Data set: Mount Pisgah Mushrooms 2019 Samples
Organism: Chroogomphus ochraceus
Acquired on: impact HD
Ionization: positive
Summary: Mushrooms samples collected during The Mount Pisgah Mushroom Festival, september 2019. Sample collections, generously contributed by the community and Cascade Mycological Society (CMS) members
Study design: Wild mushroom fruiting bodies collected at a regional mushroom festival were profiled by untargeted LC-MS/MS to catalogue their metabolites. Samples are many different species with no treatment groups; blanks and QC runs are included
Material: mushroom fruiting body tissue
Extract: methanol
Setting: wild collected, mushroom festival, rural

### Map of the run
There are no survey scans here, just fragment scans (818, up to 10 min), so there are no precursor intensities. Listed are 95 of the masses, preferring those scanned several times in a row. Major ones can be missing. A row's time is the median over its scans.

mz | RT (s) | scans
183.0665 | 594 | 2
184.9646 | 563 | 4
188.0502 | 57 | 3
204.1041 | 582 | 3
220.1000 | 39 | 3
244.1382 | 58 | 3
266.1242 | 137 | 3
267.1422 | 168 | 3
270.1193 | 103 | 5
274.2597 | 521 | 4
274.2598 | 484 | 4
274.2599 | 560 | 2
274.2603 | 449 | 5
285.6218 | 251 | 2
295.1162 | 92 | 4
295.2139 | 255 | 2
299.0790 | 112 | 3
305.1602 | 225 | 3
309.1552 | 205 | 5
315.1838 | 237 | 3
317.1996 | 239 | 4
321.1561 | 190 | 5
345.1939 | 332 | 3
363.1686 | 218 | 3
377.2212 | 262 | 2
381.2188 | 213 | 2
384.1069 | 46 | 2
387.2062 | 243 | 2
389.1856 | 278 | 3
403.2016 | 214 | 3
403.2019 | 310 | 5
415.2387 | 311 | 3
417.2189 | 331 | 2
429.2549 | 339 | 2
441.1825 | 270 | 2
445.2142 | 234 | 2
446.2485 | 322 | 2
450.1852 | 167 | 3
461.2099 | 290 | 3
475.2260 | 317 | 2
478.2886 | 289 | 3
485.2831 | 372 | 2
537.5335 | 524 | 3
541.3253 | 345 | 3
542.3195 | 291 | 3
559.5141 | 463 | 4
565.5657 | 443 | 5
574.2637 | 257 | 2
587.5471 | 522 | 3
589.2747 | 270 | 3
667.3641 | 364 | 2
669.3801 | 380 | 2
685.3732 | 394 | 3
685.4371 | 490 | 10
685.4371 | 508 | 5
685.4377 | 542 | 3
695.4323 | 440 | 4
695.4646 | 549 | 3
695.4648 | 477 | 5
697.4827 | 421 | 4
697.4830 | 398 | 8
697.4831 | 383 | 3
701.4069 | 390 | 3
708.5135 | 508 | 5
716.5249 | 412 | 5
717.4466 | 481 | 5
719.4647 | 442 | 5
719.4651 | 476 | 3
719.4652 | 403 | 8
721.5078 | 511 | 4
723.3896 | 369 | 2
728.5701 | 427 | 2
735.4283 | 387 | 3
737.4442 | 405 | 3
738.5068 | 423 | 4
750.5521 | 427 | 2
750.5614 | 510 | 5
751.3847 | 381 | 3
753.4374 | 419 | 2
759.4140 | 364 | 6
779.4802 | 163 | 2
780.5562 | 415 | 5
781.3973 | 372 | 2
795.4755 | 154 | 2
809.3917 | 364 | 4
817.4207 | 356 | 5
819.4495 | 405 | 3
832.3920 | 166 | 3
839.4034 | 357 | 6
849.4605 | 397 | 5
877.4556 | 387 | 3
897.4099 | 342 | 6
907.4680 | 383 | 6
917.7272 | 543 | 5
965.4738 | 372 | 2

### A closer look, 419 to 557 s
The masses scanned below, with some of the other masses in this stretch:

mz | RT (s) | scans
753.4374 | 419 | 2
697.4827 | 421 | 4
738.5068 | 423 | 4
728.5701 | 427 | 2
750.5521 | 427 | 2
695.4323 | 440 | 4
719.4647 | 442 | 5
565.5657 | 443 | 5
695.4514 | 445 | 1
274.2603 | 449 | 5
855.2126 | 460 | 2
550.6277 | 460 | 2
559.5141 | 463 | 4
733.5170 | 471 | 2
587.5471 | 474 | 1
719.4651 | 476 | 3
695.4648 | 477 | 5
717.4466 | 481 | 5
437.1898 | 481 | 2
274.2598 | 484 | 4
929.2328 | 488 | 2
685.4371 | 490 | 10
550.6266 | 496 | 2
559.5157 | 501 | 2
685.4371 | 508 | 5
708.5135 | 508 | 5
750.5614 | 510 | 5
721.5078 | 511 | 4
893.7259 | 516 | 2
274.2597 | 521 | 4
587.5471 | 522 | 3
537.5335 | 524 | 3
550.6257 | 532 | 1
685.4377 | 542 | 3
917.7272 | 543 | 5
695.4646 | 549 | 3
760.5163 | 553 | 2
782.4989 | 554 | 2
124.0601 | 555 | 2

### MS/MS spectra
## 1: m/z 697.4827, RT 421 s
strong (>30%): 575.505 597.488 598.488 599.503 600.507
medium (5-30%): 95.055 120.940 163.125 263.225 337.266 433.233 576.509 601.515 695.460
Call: C39H70O8P+; most likely C39H69O8P as [M+H]+. No structure assigned. Class: Glycerophospholipids.
Fragment ions: 433.233: C21H38O7P+ | 575.505: C37H67O4+ | 576.509: C37H68O4+• | 597.488: C39H65O4+ | 599.503: C39H67O4+

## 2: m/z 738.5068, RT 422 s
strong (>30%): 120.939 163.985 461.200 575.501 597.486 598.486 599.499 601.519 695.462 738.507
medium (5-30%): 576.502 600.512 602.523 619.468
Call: Probably PE 34:2, C39H74NO8P, as [M+Na]+. This ion alone may not settle the call.
Fragment ions: 599.499: C37H68NaO4+ | 695.462: C37H69NaO8P+ | 738.507: C39H74NNaO8P+ precursor

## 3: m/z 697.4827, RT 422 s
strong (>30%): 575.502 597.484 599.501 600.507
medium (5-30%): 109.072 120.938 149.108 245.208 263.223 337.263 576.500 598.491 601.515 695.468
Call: C39H70O8P+; most likely C39H69O8P as [M+H]+. No structure assigned.

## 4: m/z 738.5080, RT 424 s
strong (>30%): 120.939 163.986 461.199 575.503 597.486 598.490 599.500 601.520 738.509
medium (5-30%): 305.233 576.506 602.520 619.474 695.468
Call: Tentative composition C39H74NNaO8P+. This ion alone may not settle the call.
Fragment ions: 305.233: C16H33O5+ | 599.500: C37H68NaO4+ | 619.474: C37H66NO4P+• | 738.509: C39H74NNaO8P+ precursor

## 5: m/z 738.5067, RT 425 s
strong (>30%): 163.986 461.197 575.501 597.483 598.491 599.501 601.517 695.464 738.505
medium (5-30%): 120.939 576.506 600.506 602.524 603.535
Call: Tentative composition C39H74NNaO8P+. This ion alone may not settle the call.
Fragment ions: 597.483: C37H66NaO4+ | 598.491: C33H70NNaO4P+ | 599.501: C37H68NaO4+ | 601.517: C37H70NaO4+ | 695.464: C37H69NaO8P+ | 738.505: C39H74NNaO8P+ precursor

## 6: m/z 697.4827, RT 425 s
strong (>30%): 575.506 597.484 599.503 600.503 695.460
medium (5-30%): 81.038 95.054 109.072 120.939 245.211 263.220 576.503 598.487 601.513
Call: C39H70O8P+; most likely C39H69O8P as [M+H]+. No structure assigned.

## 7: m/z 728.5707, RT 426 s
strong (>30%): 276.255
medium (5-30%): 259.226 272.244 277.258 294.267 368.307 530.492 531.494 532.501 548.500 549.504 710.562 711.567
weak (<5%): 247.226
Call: A weak lead: HexCer 35:2;O3, C41H77NO9, [M+H]+. A better scan would help confirm this.
Fragment ions: 247.226: C14H31O3+ | 259.226: C15H31O3+ | 276.255: C15H34NO3+ | 368.307: C26H40O+• | 530.492: C35H64NO2+

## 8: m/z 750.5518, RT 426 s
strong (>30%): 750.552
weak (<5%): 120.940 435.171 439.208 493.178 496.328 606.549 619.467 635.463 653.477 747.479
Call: Elutes with scan 7, and the two masses fit one molecule, C41H77NO9, as [M+H]+ there and [M+Na]+ here. That would make the ion C41H77NNaO9+.

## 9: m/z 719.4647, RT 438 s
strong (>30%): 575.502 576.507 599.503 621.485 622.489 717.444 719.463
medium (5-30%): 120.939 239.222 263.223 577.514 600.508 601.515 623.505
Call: Tentative composition C39H69NaO8P+. A better scan would help confirm this.

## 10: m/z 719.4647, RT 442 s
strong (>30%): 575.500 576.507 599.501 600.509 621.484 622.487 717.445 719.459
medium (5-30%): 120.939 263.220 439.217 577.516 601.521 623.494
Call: Tentative composition C39H69NaO8P+. A better scan would help confirm this.

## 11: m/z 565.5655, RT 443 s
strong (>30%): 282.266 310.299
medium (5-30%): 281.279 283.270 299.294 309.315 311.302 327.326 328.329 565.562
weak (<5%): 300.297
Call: Formula candidates: C36H73N2O2+, score 0.13.

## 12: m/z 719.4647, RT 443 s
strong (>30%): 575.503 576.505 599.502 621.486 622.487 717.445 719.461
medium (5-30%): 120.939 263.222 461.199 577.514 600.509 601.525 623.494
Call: Probably PA 36:4, C39H69O8P, as [M+Na]+. A better scan would help confirm this.
Fragment ions: 263.222: C14H31O4+ | 599.502: C37H68NaO4+ | 621.486: C39H66NaO4+ | 719.461: C39H69NaO8P+ precursor

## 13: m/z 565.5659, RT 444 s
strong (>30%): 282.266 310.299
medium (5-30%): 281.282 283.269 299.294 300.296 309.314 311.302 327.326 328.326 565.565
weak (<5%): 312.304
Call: Formula candidates: C36H73N2O2+, score 0.14.

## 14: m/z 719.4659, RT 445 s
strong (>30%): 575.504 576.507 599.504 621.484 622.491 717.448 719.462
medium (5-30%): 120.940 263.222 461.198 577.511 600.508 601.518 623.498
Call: C39H69NaO8P+; most likely C39H69O8P as [M+Na]+. No structure assigned. A better scan would help confirm this.
Fragment ions: 263.222: C14H31O4+ | 599.504: C37H68NaO4+ | 621.484: C39H66NaO4+ | 622.491: C39H67NaO4+• | 623.498: C39H68NaO4+ | 719.462: C39H69NaO8P+ precursor

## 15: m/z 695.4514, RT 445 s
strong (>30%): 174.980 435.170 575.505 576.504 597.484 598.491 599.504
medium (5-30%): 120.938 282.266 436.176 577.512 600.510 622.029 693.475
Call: Not annotated.

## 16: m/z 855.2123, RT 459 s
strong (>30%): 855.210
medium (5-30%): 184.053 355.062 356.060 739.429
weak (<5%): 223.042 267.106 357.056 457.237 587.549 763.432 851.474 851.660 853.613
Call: Tentative composition C42H40NaO18+.

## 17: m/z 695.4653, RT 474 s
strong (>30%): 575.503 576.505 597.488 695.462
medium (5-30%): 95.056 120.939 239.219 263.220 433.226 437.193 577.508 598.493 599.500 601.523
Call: Probably PA 34:2, C37H69O8P, as [M+Na]+.
Fragment ions: 575.503: C35H68NaO4+ | 597.488: C37H66NaO4+ | 599.500: C37H68NaO4+ | 695.462: C37H69NaO8P+ precursor

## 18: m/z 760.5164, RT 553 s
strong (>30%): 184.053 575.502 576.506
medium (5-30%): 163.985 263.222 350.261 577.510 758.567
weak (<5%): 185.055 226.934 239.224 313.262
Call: [M+H]+ of PS 34:2, C40H74NO10P (rule-based lipid annotation). Only the total of carbons and double bonds is known.
Fragment ions: 263.222: C14H31O4+ | 575.502: C37H67O4+

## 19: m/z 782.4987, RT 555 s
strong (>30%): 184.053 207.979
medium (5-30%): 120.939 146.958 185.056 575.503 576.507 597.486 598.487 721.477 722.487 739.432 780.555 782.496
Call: Appears at about the same time as scan 18, and together they fit one molecule, C40H74NO10P, as [M+H]+ there and [M+Na]+ here. Probably PS 34:2, C40H74NO10P, as [M+Na]+. This ion alone may not settle the call.
Fragment ions: 721.477: C39H71NaO8P+ | 782.496: C40H74NNaO10P+ precursor

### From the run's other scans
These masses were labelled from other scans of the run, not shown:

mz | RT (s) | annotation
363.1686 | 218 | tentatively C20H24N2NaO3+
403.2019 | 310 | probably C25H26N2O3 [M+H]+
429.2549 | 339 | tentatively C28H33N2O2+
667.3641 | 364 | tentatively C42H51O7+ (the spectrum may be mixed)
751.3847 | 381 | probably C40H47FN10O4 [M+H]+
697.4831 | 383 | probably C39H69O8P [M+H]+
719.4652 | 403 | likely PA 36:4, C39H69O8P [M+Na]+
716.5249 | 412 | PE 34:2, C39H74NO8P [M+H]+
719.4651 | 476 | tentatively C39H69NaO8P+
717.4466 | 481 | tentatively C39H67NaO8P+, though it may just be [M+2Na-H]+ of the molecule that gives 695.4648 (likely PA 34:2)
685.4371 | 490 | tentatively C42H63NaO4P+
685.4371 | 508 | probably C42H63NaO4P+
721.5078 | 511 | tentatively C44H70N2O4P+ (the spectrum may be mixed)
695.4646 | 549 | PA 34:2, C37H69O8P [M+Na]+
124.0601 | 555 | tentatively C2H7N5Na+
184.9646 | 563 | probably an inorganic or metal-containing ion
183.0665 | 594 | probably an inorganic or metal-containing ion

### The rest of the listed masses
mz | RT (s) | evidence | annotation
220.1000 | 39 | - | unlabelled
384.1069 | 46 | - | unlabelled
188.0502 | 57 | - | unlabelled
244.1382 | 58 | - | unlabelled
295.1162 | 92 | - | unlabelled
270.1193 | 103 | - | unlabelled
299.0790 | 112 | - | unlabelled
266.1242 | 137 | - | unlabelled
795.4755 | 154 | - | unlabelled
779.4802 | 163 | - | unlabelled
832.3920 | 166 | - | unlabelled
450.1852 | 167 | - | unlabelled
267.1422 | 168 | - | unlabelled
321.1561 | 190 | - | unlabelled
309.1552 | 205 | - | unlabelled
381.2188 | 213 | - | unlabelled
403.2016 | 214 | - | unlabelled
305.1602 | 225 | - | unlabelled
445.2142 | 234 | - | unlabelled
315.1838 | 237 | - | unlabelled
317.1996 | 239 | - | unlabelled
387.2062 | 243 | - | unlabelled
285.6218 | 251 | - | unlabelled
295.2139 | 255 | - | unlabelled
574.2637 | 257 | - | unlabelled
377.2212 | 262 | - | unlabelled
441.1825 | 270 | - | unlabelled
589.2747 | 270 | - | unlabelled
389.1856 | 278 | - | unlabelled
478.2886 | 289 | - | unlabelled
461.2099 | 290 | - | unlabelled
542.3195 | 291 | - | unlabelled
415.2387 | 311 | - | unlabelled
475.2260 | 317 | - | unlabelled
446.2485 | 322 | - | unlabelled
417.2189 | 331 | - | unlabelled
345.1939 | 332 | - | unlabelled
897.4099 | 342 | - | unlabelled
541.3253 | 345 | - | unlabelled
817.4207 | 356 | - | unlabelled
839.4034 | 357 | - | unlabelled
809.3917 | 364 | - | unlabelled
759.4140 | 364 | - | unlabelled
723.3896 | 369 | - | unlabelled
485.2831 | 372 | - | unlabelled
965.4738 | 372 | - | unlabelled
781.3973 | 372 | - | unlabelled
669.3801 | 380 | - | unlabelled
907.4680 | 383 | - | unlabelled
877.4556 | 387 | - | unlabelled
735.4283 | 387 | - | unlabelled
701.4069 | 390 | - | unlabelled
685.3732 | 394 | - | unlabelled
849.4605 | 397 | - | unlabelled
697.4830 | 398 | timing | probably [M+H]+ of the molecule that gives 719.4652 (likely PA 36:4)
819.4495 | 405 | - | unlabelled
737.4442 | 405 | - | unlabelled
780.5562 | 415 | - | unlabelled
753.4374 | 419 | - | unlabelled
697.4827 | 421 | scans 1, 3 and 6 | probably C39H69O8P [M+H]+
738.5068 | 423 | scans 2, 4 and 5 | likely PE 34:2, C39H74NO8P [M+Na]+
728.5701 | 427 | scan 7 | tentatively HexCer 35:2;O3, C41H77NO9 [M+H]+
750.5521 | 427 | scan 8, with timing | probably [M+Na]+ of the molecule that gives 728.5701 (tentatively HexCer 35:2;O3)
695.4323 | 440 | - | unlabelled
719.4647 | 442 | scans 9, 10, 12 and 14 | likely PA 36:4, C39H69O8P [M+Na]+
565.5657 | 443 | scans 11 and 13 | unlabelled
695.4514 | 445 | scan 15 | unlabelled
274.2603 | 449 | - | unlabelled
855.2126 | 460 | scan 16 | tentatively C42H40NaO18+
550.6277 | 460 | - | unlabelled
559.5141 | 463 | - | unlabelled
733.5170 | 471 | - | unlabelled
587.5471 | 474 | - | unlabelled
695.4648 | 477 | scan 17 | likely PA 34:2, C37H69O8P [M+Na]+
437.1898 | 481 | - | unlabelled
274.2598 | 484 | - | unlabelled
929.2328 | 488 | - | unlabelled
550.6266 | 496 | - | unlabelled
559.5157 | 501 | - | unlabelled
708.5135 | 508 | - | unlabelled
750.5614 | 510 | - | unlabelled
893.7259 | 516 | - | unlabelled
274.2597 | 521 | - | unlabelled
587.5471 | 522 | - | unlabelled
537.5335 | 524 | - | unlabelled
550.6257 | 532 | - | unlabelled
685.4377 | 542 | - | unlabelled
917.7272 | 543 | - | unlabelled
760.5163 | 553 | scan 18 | PS 34:2, C40H74NO10P [M+H]+
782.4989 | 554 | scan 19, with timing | probably [M+Na]+ of the molecule that gives 760.5163 (PS 34:2)
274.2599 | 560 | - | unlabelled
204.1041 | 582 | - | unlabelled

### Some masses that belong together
- At 403 s, 2 masses probably come from one molecule, likely PA 36:4 (C39H69O8P): 719.4652 [M+Na]+ and 697.4830 [M+H]+.
- At 427 s, 2 masses probably come from one molecule, tentatively HexCer 35:2;O3 (C41H77NO9): 728.5701 [M+H]+ and 750.5521 [M+Na]+.
- At 553 s, 2 masses probably come from one molecule, PS 34:2 (C40H74NO10P): 760.5163 [M+H]+ and 782.4989 [M+Na]+.